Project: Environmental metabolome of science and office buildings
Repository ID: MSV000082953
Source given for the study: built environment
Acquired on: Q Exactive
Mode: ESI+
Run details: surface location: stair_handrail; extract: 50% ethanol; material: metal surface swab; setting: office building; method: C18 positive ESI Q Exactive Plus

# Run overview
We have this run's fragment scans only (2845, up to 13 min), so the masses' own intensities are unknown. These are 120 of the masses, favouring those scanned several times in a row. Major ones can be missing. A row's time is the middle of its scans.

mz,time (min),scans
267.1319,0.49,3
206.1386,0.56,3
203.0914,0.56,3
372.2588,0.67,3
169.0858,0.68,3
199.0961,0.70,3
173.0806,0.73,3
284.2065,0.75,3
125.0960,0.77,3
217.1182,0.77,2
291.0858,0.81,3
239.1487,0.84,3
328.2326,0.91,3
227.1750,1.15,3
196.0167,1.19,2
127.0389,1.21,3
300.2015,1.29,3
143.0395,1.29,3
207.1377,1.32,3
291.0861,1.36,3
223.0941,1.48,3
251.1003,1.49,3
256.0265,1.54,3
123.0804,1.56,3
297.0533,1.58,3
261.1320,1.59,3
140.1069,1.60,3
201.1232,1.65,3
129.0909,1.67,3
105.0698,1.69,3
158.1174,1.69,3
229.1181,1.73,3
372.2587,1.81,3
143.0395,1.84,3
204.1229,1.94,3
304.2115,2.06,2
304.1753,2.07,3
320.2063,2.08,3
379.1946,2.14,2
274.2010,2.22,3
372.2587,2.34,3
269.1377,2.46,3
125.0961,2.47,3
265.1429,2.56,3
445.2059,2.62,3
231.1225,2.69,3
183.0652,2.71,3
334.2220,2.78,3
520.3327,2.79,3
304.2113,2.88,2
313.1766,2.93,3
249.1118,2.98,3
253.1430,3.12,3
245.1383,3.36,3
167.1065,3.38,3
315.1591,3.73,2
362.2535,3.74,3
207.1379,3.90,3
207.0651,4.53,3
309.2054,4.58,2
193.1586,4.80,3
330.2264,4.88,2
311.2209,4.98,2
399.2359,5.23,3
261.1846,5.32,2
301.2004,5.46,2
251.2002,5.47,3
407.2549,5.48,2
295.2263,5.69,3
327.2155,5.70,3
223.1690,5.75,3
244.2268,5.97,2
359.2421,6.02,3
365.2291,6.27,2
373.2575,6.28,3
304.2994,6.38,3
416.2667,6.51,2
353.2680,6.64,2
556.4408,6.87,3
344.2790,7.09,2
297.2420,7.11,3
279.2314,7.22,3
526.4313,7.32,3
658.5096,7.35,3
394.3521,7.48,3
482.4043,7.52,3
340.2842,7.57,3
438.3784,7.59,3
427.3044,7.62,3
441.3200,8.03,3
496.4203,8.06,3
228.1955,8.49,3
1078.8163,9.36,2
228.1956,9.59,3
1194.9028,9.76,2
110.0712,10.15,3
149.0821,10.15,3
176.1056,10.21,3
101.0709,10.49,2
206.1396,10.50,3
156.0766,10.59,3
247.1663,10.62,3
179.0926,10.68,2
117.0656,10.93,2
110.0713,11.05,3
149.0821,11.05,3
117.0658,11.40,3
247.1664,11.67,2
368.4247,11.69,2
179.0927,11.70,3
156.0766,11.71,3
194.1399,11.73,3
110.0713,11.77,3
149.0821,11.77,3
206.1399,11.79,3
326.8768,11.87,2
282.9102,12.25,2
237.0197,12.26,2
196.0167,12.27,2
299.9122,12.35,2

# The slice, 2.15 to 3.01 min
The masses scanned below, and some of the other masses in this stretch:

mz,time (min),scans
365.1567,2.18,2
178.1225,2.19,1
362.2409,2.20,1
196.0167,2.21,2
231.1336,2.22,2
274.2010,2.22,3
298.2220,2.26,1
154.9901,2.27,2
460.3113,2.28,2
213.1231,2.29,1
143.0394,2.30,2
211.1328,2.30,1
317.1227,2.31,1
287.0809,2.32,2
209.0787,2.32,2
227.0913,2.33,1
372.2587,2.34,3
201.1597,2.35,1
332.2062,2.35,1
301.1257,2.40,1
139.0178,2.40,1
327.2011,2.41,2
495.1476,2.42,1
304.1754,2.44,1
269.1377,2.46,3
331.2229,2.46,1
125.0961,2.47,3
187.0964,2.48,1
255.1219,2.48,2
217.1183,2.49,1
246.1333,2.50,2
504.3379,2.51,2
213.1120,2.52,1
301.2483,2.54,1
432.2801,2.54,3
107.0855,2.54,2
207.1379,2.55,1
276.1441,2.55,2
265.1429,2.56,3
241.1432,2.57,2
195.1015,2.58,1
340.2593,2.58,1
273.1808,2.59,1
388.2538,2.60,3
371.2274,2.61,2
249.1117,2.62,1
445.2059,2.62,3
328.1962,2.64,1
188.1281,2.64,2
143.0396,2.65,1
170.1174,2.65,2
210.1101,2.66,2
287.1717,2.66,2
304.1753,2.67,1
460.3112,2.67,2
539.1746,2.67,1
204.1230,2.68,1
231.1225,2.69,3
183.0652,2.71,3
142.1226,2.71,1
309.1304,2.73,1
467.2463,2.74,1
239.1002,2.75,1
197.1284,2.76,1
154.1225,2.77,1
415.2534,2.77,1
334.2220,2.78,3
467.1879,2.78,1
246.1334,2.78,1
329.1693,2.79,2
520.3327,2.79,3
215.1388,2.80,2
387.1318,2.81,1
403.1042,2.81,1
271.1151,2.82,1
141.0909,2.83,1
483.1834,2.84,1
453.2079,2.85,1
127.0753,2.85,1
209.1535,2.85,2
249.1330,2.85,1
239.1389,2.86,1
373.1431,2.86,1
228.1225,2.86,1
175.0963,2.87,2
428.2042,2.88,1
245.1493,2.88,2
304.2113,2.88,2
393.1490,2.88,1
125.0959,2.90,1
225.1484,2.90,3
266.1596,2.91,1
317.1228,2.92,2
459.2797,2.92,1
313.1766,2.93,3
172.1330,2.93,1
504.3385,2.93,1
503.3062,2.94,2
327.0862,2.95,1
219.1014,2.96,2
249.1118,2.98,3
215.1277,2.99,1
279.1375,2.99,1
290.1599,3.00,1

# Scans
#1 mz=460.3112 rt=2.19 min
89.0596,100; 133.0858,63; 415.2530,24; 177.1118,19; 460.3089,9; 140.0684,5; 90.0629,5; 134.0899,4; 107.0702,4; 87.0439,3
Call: Tentatively PEG-10EO, CCOCCOCCOCCOCCOCCOCCOCCOCCOCCO (C20H42O10, [M+NH4]+). Confidence 0.54. Class: Organooxygen compounds.
Ranked candidates for C20H42O10 [M+NH4]+:
- PEG-10EO, CCOCCOCCOCCOCCOCCOCCOCCOCCOCCO (54%)
- something else (46%)
Assigned peaks:
- 460.3089 C20H46NO10+ precursor
- 415.2530 C18H39O10+ (loss of C2H7N)
- 177.1118 C8H17O4+
- 133.0858 C6H13O3+
- 107.0702 C4H11O3+
- 89.0596 C4H9O2+

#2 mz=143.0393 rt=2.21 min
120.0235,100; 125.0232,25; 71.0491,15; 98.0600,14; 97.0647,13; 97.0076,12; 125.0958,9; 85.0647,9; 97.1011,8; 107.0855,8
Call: Small ions: 98.0600 C5H8NO+, 97.0647 C6H9O+, 71.0491 C4H7O+.

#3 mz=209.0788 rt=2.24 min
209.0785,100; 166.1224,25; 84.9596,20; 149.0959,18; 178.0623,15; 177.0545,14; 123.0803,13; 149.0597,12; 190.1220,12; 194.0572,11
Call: Small ions: 149.0959 C10H13O+, 123.0803 C8H11O+.

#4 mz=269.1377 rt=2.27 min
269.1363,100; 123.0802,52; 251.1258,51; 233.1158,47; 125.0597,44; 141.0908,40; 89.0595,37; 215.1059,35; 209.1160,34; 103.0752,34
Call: Losses from the precursor: 2 H2O to 233.1158, 3 H2O to 215.1059, C2H4O2 to 209.1160, C6H10O4 to 123.0802. Small ions: 141.0908 C8H13O2+, 125.0597 C7H9O2+, 123.0802 C8H11O+, 103.0752 C5H11O2+, 89.0595 C4H9O2+. Often a marker: 89.0595 (polyethylene glycol unit); isomers are possible.

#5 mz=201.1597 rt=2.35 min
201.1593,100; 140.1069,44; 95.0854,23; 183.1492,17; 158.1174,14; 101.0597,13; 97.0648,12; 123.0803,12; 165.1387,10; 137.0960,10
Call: Best ion formula, uncertain: C10H21N2O2+. Confidence 0.60.
Assigned peaks:
- 201.1593 C10H21N2O2+ precursor
- 183.1492 C10H19N2O+ (loss of H2O)
- 165.1387 C10H17N2+ (loss of 2 H2O)
- 158.1174 C8H16NO2+ (loss of C2H5N)
- 140.1069 C8H14NO+ (loss of C2H7NO)
- 137.0960 C9H13O+
- 123.0803 C8H11O+
- 101.0597 C5H9O2+
- 97.0648 C6H9O+
- 95.0854 C7H11+

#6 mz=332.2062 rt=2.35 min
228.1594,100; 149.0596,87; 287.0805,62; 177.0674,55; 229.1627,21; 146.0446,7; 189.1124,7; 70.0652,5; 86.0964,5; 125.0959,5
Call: Best ion formula, uncertain: C16H30NO6+. This scan alone may not settle the call. Confidence 0.78.
Assigned peaks:
- 228.1594 C12H22NO3+
- 189.1124 C9H17O4+
- 149.0596 C9H9O2+
- 125.0959 C8H13O+

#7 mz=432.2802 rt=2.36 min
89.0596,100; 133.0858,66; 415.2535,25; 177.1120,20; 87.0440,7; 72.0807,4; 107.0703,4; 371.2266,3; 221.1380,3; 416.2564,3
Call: Likely Nonaethylene glycol, OCCOCCOCCOCCOCCOCCOCCOCCOCCO (C18H38O10, [M+NH4]+). Confidence 0.88. Class: Organooxygen compounds.
Ranked candidates for C18H38O10 [M+NH4]+:
- Nonaethylene glycol, OCCOCCOCCOCCOCCOCCOCCOCCOCCO (88%)
- something else (12%)
Assigned peaks:
- 415.2535 C18H39O10+ (loss of NH3)
- 177.1120 C8H17O4+
- 133.0858 C6H13O3+
- 89.0596 C4H9O2+
- 87.0440 C4H7O2+

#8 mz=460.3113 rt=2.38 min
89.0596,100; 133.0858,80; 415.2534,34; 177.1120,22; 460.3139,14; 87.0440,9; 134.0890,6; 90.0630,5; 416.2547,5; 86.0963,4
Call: Tentatively PEG-10EO, CCOCCOCCOCCOCCOCCOCCOCCOCCOCCO (C20H42O10, [M+NH4]+). Confidence 0.55.
Ranked candidates for C20H42O10 [M+NH4]+:
- PEG-10EO, CCOCCOCCOCCOCCOCCOCCOCCOCCOCCO (55%)
- something else (45%)
Assigned peaks:
- 460.3139 C20H46NO10+ precursor
- 415.2534 C18H39O10+ (loss of C2H7N)
- 177.1120 C8H17O4+
- 133.0858 C6H13O3+
- 89.0596 C4H9O2+
- 87.0440 C4H7O2+

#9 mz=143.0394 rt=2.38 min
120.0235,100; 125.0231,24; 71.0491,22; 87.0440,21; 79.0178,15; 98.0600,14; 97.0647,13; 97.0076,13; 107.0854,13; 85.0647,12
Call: Small ions: 98.0600 C5H8NO+, 97.0647 C6H9O+, 71.0491 C4H7O+.

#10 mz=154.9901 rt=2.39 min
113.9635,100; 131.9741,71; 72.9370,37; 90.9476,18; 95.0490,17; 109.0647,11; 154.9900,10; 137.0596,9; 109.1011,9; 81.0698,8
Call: Likely inorganic or metal-containing ion. Confidence 0.80.

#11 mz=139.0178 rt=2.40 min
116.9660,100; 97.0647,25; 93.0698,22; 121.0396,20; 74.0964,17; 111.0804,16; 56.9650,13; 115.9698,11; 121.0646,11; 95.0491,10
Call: Not annotated.

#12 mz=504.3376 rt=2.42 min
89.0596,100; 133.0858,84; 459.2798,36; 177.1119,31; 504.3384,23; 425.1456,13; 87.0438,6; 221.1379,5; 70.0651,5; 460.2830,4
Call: Tentatively CCOCCOCCOCCOCCOCCOCCOCCOCCOCCOCCO (C22H46O11, [M+NH4]+). Confidence 0.63.
Ranked candidates for C22H46O11 [M+NH4]+:
- CCOCCOCCOCCOCCOCCOCCOCCOCCOCCOCCO (63%)
- OCCOCCOCCOCCOCCCCOCCOCCOCCOCCOCCO (3%)
- something else (34%)
Assigned peaks:
- 504.3384 C22H50NO11+ precursor
- 459.2798 C20H43O11+ (loss of C2H7N)
- 221.1379 C10H21O5+
- 177.1119 C8H17O4+
- 133.0858 C6H13O3+
- 89.0596 C4H9O2+
- 87.0438 C4H7O2+

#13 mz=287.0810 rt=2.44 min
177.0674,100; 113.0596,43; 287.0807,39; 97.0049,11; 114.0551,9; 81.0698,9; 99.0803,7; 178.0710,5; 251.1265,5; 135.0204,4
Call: Best ion formula, uncertain: C9H21O6P2+. Confidence 0.59.
Ranked candidates for C9H20O6P2 [M+H]+:
- CCC1(COP(C)(=O)OC)COP(C)(=O)OC1 (24%)
- COP1(=O)OC(C)(P(=O)(OC)OC)CC1(C)C (3%)
- something else (73%)
Assigned peaks:
- 287.0807 C9H21O6P2+ precursor
- 177.0674 C7H14O3P+
- 135.0204 C4H8O3P+
- 113.0596 C6H9O2+
- 99.0803 C6H11O+
- 97.0049 CH6O3P+
- 81.0698 C6H9+

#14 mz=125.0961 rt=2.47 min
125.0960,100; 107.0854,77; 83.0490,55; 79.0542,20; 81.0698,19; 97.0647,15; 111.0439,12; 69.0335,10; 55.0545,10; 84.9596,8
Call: Ion formula C8H13O+; adduct and structure open. Confidence 1.00. Class: Organooxygen compounds.
Assigned peaks:
- 125.0960 C8H13O+ precursor
- 107.0854 C8H11+ (loss of H2O)
- 97.0647 C6H9O+ (loss of C2H4)
- 83.0490 C5H7O+ (loss of C3H6)
- 81.0698 C6H9+ (loss of C2H4O)
- 79.0542 C6H7+ (loss of C2H6O)
- 69.0335 C4H5O+ (loss of C4H8)
- 55.0545 C4H7+ (loss of C4H6O)

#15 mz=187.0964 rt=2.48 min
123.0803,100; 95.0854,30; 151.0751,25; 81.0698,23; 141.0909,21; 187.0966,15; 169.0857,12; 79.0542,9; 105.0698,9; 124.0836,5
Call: C9H15O4+; most likely C9H14O4 as [M+H]+. No structure assigned. Confidence 0.82.
Assigned peaks:
- 187.0966 C9H15O4+ precursor
- 169.0857 C9H13O3+ (loss of H2O)
- 151.0751 C9H11O2+ (loss of 2 H2O)
- 141.0909 C8H13O2+ (loss of CH2O2)
- 123.0803 C8H11O+ (loss of CH2O2 + H2O)
- 105.0698 C8H9+
- 95.0854 C7H11+ (loss of C2H4O4)
- 81.0698 C6H9+
- 79.0542 C6H7+

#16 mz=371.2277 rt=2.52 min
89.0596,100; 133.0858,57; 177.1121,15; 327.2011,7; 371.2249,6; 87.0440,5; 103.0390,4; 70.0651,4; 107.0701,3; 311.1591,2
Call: Best structure, with high confidence: Octaethylene glycol, OCCOCCOCCOCCOCCOCCOCCOCCO (C16H34O9, [M+H]+). Confidence 0.91. Class: Organooxygen compounds.
Ranked candidates for C16H34O9 [M+H]+:
- Octaethylene glycol, OCCOCCOCCOCCOCCOCCOCCOCCO (91%)
- something else (9%)
Assigned peaks:
- 371.2249 C16H35O9+ precursor
- 327.2011 C14H31O8+ (loss of C2H4O)
- 177.1121 C8H17O4+
- 133.0858 C6H13O3+
- 103.0390 C4H7O3+
- 89.0596 C4H9O2+
- 87.0440 C4H7O2+

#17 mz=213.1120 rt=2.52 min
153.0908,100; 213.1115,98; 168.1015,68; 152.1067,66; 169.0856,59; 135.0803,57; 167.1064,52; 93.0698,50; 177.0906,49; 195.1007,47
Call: Ion formula C11H17O4+; adduct and structure open. Confidence 0.93.
Assigned peaks:
- 213.1115 C11H17O4+ precursor
- 195.1007 C11H15O3+ (loss of H2O)
- 177.0906 C11H13O2+ (loss of 2 H2O)
- 169.0856 C9H13O3+ (loss of C2H4O)
- 167.1064 C10H15O2+ (loss of CH2O2)
- 153.0908 C9H13O2+ (loss of C2H4O2)
- 135.0803 C9H11O+ (loss of C2H6O3)
- 93.0698 C7H9+

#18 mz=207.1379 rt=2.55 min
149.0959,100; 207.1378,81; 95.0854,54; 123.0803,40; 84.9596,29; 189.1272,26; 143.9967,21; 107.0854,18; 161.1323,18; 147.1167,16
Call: Ion formula C13H19O2+; adduct and structure open. Confidence 1.00.
Assigned peaks:
- 207.1378 C13H19O2+ precursor
- 189.1272 C13H17O+ (loss of H2O)
- 161.1323 C12H17+ (loss of CH2O2)
- 149.0959 C10H13O+ (loss of C3H6O)
- 147.1167 C11H15+ (loss of C2H4O2)
- 123.0803 C8H11O+ (loss of C5H8O)
- 107.0854 C8H11+
- 95.0854 C7H11+

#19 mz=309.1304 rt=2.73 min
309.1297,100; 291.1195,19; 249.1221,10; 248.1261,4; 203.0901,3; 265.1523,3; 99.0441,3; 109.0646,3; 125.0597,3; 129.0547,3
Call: Losses from the precursor: H2O to 291.1195. Small ions: 129.0547 C6H9O3+, 125.0597 C7H9O2+, 109.0646 C7H9O+, 99.0441 C5H7O2+.

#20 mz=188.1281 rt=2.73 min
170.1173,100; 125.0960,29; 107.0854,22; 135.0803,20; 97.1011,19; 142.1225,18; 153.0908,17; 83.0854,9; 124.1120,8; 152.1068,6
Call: Tentatively 9-amino-9-oxononanoic acid, NC(=O)CCCCCCCC(=O)O (C9H17NO3, [M+H]+). Confidence 0.53. Class: Fatty Acyls.
Ranked candidates for C9H17NO3 [M+H]+:
- 9-amino-9-oxononanoic acid, NC(=O)CCCCCCCC(=O)O (53%)
- 8-amino-7-oxononanoic acid, CC(N)C(=O)CCCCCC(=O)O (7%)
- 8-amino-2-methyl-8-oxooctanoic acid, CC(CCCCCC(N)=O)C(=O)O (5%)
- something else (35%)
Assigned peaks:
- 170.1173 C9H16NO2+ (loss of H2O)
- 153.0908 C9H13O2+ (loss of H2O + NH3)
- 152.1068 C9H14NO+ (loss of 2 H2O)
- 142.1225 C8H16NO+ (loss of CH2O2)
- 135.0803 C9H11O+ (loss of 2 H2O + NH3)
- 125.0960 C8H13O+ (loss of CH5NO2)
- 124.1120 C8H14N+ (loss of CH2O2 + H2O)
- 107.0854 C8H11+
- 97.1011 C7H13+ (loss of C2H5NO3)
- 83.0854 C6H11+

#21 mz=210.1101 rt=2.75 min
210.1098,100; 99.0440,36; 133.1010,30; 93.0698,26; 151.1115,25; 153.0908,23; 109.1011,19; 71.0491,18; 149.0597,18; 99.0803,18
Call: Elutes with scan 20, and the two masses fit one molecule, C9H17NO3, as [M+H]+ there and [M+Na]+ here. So this ion is probably C9H17NNaO3+.
Assigned peaks:
- 210.1098 C9H17NNaO3+ precursor
- 153.0908 C9H13O2+
- 109.1011 C8H13+
- 99.0803 C6H11O+
- 99.0440 C5H7O2+
- 93.0698 C7H9+
- 71.0491 C4H7O+

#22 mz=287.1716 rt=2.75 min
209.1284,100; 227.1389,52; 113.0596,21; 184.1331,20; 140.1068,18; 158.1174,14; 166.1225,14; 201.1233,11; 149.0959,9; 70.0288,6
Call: Candidate ion formulas, none certain: C12H23N4O4+ 0.73. Top candidate: [M+H]+ of C12H22N4O4. Under C12H23N4O4+: assigned product ions: 227.1389 C11H19N2O3+, 209.1284 C11H17N2O2+, 201.1233 C9H17N2O3+, 184.1331 C10H18NO2+, 166.1225 C10H16NO+, 158.1174 C8H16NO2+, 149.0959 C10H13O+, 140.1068 C8H14NO+, 113.0596 C6H9O2+, 70.0288 C3H4NO+.

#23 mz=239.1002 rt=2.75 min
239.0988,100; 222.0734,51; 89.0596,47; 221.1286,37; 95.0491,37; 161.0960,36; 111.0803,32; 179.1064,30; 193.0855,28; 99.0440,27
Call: C9H16N2NaO4+; most likely C9H16N2O4 as [M+Na]+. No structure assigned. Another ion of the same compound would help confirm this. Confidence 0.87.
Assigned peaks:
- 239.0988 C9H16N2NaO4+ precursor
- 222.0734 C9H13NNaO4+ (loss of NH3)
- 111.0803 C7H11O+
- 99.0440 C5H7O2+
- 95.0491 C6H7O+
- 89.0596 C4H9O2+

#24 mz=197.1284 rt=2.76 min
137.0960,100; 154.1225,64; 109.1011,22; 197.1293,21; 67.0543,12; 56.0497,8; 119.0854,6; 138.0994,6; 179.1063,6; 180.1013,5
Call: C10H17N2O2+; most likely C10H16N2O2 as [M+H]+. No structure assigned. Confidence 0.83.
Assigned peaks:
- 197.1293 C10H17N2O2+ precursor
- 180.1013 C10H14NO2+ (loss of NH3)
- 154.1225 C9H16NO+ (loss of HNCO)
- 137.0960 C9H13O+ (loss of CH4N2O)
- 119.0854 C9H11+ (loss of CH6N2O2)
- 109.1011 C8H13+ (loss of C2H4N2O2)
- 67.0543 C5H7+
- 56.0497 C3H6N+

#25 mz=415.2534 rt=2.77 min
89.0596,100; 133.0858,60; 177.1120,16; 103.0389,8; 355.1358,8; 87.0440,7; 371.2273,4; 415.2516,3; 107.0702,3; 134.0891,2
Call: [M+H]+ of C18H38O10. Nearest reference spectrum Nonaethylene glycol, C(COCCOCCOCCOCCOCCO)OCCOCCOCCO; the fit is partial, so an isomer is as likely.
Assigned peaks:
- 415.2516 C18H39O10+ precursor
- 371.2273 C16H35O9+ (loss of C2H4O)
- 177.1120 C8H17O4+
- 133.0858 C6H13O3+
- 107.0702 C4H11O3+
- 89.0596 C4H9O2+
- 87.0440 C4H7O2+

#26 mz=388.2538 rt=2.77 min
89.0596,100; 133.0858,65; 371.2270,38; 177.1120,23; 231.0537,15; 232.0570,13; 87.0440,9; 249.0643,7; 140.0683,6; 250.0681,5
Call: Likely Octaethylene glycol, OCCOCCOCCOCCOCCOCCOCCOCCO (C16H34O9, [M+NH4]+). Confidence 0.87. Class: Organooxygen compounds.
Ranked candidates for C16H34O9 [M+NH4]+:
- Octaethylene glycol, OCCOCCOCCOCCOCCOCCOCCOCCO (87%)
- something else (13%)
Assigned peaks:
- 371.2270 C16H35O9+ (loss of NH3)
- 177.1120 C8H17O4+
- 133.0858 C6H13O3+
- 89.0596 C4H9O2+
- 87.0440 C4H7O2+

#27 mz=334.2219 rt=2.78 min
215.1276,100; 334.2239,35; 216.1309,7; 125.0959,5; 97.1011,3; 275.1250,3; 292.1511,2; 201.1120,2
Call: C16H32NO6+; most likely C16H28O6 as [M+NH4]+. No structure assigned. Another ion of the same compound would help confirm this. Confidence 0.75.
Assigned peaks:
- 334.2239 C16H32NO6+ precursor
- 215.1276 C11H19O4+
- 125.0959 C8H13O+

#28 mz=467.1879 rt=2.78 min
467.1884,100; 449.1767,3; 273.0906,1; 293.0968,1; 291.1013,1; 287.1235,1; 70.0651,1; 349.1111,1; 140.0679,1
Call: Losses from the precursor: H2O to 449.1767. Small ions: 70.0651 C4H8N+. Often a marker: 70.0651 (proline immonium); isomers are possible.

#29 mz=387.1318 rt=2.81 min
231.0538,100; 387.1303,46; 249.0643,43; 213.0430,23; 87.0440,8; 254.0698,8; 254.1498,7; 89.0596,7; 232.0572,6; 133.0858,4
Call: Small ions: 89.0596 C4H9O2+, 87.0440 C4H7O2+.

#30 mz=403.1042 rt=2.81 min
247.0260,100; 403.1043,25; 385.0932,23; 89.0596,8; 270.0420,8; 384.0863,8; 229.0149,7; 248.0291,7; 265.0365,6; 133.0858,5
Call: Likely iron adduct ion: FeC16H27O8+. Confidence 0.64.

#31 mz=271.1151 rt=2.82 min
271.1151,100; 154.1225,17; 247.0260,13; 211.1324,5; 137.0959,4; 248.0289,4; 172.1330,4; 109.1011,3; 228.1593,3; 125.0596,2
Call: Ion formula C11H20NaO6+; adduct and structure open. Another ion of the same compound would help confirm this.

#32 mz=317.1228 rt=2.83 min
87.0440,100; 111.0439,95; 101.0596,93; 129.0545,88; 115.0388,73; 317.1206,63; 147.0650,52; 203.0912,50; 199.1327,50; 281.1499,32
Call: Small ions: 147.0650 C6H11O4+, 129.0545 C6H9O3+, 115.0388 C5H7O3+, 111.0439 C6H7O2+, 101.0596 C5H9O2+, 87.0440 C4H7O2+.

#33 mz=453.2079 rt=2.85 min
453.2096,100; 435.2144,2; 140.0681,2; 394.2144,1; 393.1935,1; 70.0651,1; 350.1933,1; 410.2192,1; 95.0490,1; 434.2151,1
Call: Comes out with scan 25, and together they fit one molecule, C18H38O10, as [M+H]+ there and [M+K]+ here. Going by this scan only: Small ions: 95.0490 C6H7O+, 70.0651 C4H8N+. Often a marker: 70.0651 (proline immonium); isomers are possible.

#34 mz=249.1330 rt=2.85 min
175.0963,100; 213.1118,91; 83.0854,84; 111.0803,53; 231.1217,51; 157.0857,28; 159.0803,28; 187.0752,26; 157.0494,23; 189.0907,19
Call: A weak lead: MG 8:1;O2, C11H20O6, [M+H]+. Confidence 0.55.
Assigned peaks:
- 231.1217 C11H19O5+ (loss of H2O)
- 213.1118 C11H17O4+ (loss of 2 H2O)
- 175.0963 C8H15O4+ (loss of C3H6O2)
- 159.0803 C11H11O+
- 157.0857 C8H13O3+ (loss of C3H8O3)
- 111.0803 C7H11O+
- 83.0854 C6H11+

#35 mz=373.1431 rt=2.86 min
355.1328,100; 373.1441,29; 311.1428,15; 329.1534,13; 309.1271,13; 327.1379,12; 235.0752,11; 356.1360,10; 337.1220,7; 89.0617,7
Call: Candidate ion formulas, none certain: C24H21O4+ 0.95. Under C24H21O4+: peaks explained: 355.1328 C24H19O3+, 337.1220 C24H17O2+, 329.1534 C23H21O2+, 327.1379 C23H19O2+, 311.1428 C23H19O+, 309.1271 C23H17O+, 235.0752 C16H11O2+. Losses from the precursor: H2O to 355.1328, CO2 to 329.1534, CH2O2 to 327.1379, CH2O2 + H2O to 309.1271.

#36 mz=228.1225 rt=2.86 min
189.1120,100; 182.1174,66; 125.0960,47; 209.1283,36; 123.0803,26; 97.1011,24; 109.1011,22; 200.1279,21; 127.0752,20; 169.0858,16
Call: Ion formula C11H18NO4+; adduct and structure open. Confidence 0.99.
Ranked candidates for C11H19NO5 [M+H-H2O]+:
- 9-(carboxymethylamino)-9-oxononanoic acid, O=C(O)CCCCCCCC(=O)NCC(=O)O (in silico) (13%)
- something else (87%)
Assigned peaks:
- 200.1279 C10H18NO3+ (loss of CO)
- 189.1120 C9H17O4+ (loss of C2HN)
- 182.1174 C10H16NO2+ (loss of CH2O2)
- 169.0858 C9H13O3+ (loss of C2H5NO)
- 127.0752 C7H11O2+
- 125.0960 C8H13O+
- 123.0803 C8H11O+
- 109.1011 C8H13+
- 97.1011 C7H13+

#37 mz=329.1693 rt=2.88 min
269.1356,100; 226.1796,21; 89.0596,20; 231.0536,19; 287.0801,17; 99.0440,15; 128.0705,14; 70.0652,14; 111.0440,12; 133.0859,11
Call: Best ion formula, uncertain: C15H25N2O6+. This scan alone may not settle the call.

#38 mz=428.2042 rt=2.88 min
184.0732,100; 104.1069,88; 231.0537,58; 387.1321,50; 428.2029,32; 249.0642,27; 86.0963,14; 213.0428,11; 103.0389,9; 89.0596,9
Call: Probably LPC 9:1;O2, C17H34NO9P, as [M+H]+. Confidence 0.85.
Assigned peaks:
- 428.2029 C17H35NO9P+ precursor
- 184.0732 C5H15NO4P+
- 104.1069 C5H14NO+
- 103.0389 C4H7O3+
- 89.0596 C4H9O2+
- 86.0963 C5H12N+

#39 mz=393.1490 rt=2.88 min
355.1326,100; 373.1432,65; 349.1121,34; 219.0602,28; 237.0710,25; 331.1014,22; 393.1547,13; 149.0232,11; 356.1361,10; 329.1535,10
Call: Losses from the precursor: HF to 373.1432.

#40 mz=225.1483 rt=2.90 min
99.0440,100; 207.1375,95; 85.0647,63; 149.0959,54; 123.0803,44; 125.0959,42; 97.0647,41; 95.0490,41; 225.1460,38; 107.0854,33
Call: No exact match. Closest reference: 7-methylidene-10-oxo-4-propan-2-ylundec-5-enoic acid, C=C(C=CC(CCC(=O)O)C(C)C)CCC(C)=O ([M+H]+ 253.1798), shifted by -28.0313 (-C2H4). (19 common, 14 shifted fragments) Likely C13H20O3, observed as [M+H]+. The link is tentative.
Assigned peaks:
- 225.1460 C13H21O3+ precursor
- 207.1375 C13H19O2+ (loss of H2O)
- 149.0959 C10H13O+ (loss of C3H8O2)
- 123.0803 C8H11O+
- 107.0854 C8H11+
- 99.0440 C5H7O2+
- 97.0647 C6H9O+
- 95.0490 C6H7O+
- 85.0647 C5H9O+

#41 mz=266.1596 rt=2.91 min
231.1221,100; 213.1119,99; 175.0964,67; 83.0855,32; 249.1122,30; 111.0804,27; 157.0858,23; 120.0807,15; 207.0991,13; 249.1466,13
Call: Comes out with scan 34, and the two masses fit one molecule, C11H20O6, as [M+H]+ there and [M+NH4]+ here. A weak lead: MG 8:1;O2, C11H20O6, [M+NH4]+. Confidence 0.90.
Assigned peaks:
- 231.1221 C11H19O5+ (loss of H2O + NH3)
- 213.1119 C11H17O4+ (loss of 2 H2O + NH3)
- 175.0964 C8H15O4+ (loss of C3H9NO2)
- 157.0858 C8H13O3+
- 111.0804 C7H11O+
- 83.0855 C6H11+

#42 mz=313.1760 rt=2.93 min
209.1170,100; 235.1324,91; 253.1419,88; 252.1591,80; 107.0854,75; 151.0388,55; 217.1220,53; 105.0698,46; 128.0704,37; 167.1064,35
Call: Small ions: 128.0704 C6H10NO2+, 107.0854 C8H11+, 105.0698 C8H9+.

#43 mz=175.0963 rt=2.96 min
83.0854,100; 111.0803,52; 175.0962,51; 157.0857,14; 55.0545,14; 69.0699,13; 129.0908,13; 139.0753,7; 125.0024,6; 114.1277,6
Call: Formula C8H14O4, ion [M+H]+. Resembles Suberic acid (O=C(O)CCCCCCC(=O)O) but not peak for peak; possibly an isomer. Shorthand FA 8:1;O2.
Assigned peaks:
- 175.0962 C8H15O4+ precursor
- 157.0857 C8H13O3+ (loss of H2O)
- 139.0753 C8H11O2+ (loss of 2 H2O)
- 129.0908 C7H13O2+ (loss of CH2O2)
- 111.0803 C7H11O+ (loss of CH2O2 + H2O)
- 83.0854 C6H11+ (loss of C2H4O4)
- 69.0699 C5H9+
- 55.0545 C4H7+

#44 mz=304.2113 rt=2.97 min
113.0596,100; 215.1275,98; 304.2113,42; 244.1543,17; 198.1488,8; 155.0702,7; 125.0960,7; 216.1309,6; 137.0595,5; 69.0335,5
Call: C15H30NO5+; most likely C15H26O5 as [M+NH4]+. No structure assigned. This scan alone may not settle the call. Confidence 0.77.
Assigned peaks:
- 304.2113 C15H30NO5+ precursor
- 244.1543 C12H22NO4+ (loss of C3H8O)
- 215.1275 C11H19O4+ (loss of C4H11NO)
- 198.1488 C11H20NO2+
- 155.0702 C8H11O3+
- 137.0595 C8H9O2+
- 125.0960 C8H13O+
- 113.0596 C6H9O2+
- 69.0335 C4H5O+

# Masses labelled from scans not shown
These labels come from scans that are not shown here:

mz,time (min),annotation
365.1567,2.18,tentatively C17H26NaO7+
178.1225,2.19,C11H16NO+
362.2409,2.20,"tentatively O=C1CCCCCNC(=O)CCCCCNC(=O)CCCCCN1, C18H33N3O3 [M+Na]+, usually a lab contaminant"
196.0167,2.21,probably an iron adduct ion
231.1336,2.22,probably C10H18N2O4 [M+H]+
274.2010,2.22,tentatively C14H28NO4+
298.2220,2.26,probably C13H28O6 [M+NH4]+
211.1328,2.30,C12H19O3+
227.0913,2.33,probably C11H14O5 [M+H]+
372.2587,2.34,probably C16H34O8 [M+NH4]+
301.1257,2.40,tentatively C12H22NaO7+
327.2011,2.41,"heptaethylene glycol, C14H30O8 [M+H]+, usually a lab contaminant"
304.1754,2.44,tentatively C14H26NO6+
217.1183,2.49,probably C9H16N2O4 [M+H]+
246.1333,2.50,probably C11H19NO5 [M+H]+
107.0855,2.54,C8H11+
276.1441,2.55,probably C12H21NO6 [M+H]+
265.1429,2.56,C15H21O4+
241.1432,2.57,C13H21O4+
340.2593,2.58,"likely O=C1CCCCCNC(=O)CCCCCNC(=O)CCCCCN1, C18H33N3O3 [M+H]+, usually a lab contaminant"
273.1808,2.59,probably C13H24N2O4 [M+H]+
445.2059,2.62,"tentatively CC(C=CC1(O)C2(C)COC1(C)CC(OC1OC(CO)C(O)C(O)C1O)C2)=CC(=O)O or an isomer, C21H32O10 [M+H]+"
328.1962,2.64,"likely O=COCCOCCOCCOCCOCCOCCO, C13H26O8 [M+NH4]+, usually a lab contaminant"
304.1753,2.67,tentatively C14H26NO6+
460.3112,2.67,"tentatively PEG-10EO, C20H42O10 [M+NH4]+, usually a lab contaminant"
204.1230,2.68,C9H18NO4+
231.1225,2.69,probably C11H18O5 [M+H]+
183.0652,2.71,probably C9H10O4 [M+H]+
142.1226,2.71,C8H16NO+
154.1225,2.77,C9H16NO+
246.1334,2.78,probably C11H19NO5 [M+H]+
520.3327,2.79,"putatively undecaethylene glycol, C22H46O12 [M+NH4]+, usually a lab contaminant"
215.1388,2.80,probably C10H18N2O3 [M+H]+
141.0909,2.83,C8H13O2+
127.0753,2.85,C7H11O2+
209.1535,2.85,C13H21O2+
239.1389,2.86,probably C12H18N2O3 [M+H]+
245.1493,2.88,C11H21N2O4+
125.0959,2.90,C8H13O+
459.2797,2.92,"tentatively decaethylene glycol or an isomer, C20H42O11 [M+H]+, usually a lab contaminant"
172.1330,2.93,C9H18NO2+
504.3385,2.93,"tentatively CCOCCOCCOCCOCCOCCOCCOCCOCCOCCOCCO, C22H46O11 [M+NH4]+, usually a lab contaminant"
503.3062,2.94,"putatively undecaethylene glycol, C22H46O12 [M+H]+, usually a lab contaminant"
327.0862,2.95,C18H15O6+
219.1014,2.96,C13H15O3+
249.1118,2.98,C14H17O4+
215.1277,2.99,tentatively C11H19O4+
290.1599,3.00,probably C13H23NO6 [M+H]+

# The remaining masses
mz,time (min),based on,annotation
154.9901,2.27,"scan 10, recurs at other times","probably an inorganic or metal-containing ion (perhaps background, or a peak's tail)"
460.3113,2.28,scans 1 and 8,"tentatively PEG-10EO, C20H42O10 [M+NH4]+, usually a lab contaminant"
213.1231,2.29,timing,probably [M+H-H2O]+ of the molecule that gives 231.1336 (C10H18N2O4)
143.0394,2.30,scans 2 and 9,no label
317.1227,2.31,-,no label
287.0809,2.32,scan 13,tentatively C9H21O6P2+
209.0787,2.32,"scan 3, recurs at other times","no label (perhaps background, or a peak's tail)"
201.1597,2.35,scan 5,tentatively C10H21N2O2+
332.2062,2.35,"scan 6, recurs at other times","tentatively C16H30NO6+ (perhaps background, or a peak's tail)"
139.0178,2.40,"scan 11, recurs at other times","no label (perhaps background, or a peak's tail)"
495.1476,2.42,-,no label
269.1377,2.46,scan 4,no label
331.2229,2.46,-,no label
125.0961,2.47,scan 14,C8H13O+
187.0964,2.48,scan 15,probably C9H14O4 [M+H]+
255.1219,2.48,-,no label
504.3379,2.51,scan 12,"tentatively CCOCCOCCOCCOCCOCCOCCOCCOCCOCCOCCO, C22H46O11 [M+NH4]+, usually a lab contaminant"
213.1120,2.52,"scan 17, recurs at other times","C11H17O4+ (perhaps background, or a peak's tail)"
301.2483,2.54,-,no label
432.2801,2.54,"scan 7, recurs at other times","likely Nonaethylene glycol, C18H38O10 [M+NH4]+, usually a lab contaminant (perhaps background, or a peak's tail)"
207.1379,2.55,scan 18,C13H19O2+
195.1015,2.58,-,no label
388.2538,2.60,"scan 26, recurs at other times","likely Octaethylene glycol, C16H34O9 [M+NH4]+, usually a lab contaminant (perhaps background, or a peak's tail)"
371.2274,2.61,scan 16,"Octaethylene glycol, C16H34O9 [M+H]+, usually a lab contaminant"
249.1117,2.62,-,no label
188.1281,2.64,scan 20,"tentatively 9-amino-9-oxononanoic acid, C9H17NO3 [M+H]+"
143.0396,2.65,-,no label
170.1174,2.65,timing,probably [M+H-H2O]+ of the molecule that gives 188.1281 (tentatively 9-amino-9-oxononanoic acid)
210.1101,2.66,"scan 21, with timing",probably [M+Na]+ of the molecule that gives 188.1281 (tentatively 9-amino-9-oxononanoic acid)
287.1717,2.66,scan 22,no label
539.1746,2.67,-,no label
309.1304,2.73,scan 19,no label
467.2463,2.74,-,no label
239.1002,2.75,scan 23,probably C9H16N2O4 [M+Na]+
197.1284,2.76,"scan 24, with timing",probably [M+H-H2O]+ of the molecule that gives 215.1388 (C10H18N2O3)
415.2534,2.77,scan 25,"tentatively Nonaethylene glycol or an isomer, C18H38O10 [M+H]+, usually a lab contaminant"
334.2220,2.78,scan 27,probably C16H28O6 [M+NH4]+
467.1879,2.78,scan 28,no label
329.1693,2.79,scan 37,tentatively C15H25N2O6+
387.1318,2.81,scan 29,no label
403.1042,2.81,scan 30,probably an iron adduct ion
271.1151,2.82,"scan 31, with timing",probably [M+Na]+ of the molecule that gives 249.1330 (tentatively MG 8:1;O2)
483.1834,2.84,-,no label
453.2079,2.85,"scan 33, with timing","probably [M+K]+ of the molecule that gives 415.2534 (tentatively Nonaethylene glycol or an isomer), usually a lab contaminant"
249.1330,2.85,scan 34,"tentatively MG 8:1;O2, C11H20O6 [M+H]+"
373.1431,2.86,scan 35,no label
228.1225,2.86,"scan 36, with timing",probably [M+H-H2O]+ of the molecule that gives 246.1334 (C11H19NO5)
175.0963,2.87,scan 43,"tentatively Suberic acid or an isomer, C8H14O4 [M+H]+"
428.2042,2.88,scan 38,"likely LPC 9:1;O2, C17H34NO9P [M+H]+"
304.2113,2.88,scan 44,probably C15H26O5 [M+NH4]+
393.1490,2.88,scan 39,no label
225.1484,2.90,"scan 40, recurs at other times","probably C13H20O3 [M+H]+ (perhaps background, or a peak's tail)"
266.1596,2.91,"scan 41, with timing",probably [M+NH4]+ of the molecule that gives 249.1330 (tentatively MG 8:1;O2)
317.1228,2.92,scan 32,no label
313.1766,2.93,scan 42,no label
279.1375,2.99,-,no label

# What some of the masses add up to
- At 2.22 min, 2 masses probably come from one molecule, C10H18N2O4: 231.1336 [M+H]+ and 213.1231 [M+H-H2O]+.
- At 2.64 min, 3 masses probably come from one molecule, tentatively 9-amino-9-oxononanoic acid (C9H17NO3): 188.1281 [M+H]+, 210.1101 [M+Na]+ and 170.1174 [M+H-H2O]+.
- At 2.77 min, 2 masses probably come from one molecule, tentatively Nonaethylene glycol or an isomer (C18H38O10), usually a lab contaminant: 415.2534 [M+H]+ and 453.2079 [M+K]+.
- At 2.78 min, 2 masses probably come from one molecule, C11H19NO5: 246.1334 [M+H]+ and 228.1225 [M+H-H2O]+.
- At 2.80 min, 2 masses probably come from one molecule, C10H18N2O3: 215.1388 [M+H]+ and 197.1284 [M+H-H2O]+.
- At 2.85 min, 3 masses probably come from one molecule, tentatively MG 8:1;O2 (C11H20O6): 249.1330 [M+H]+, 271.1151 [M+Na]+ and 266.1596 [M+NH4]+.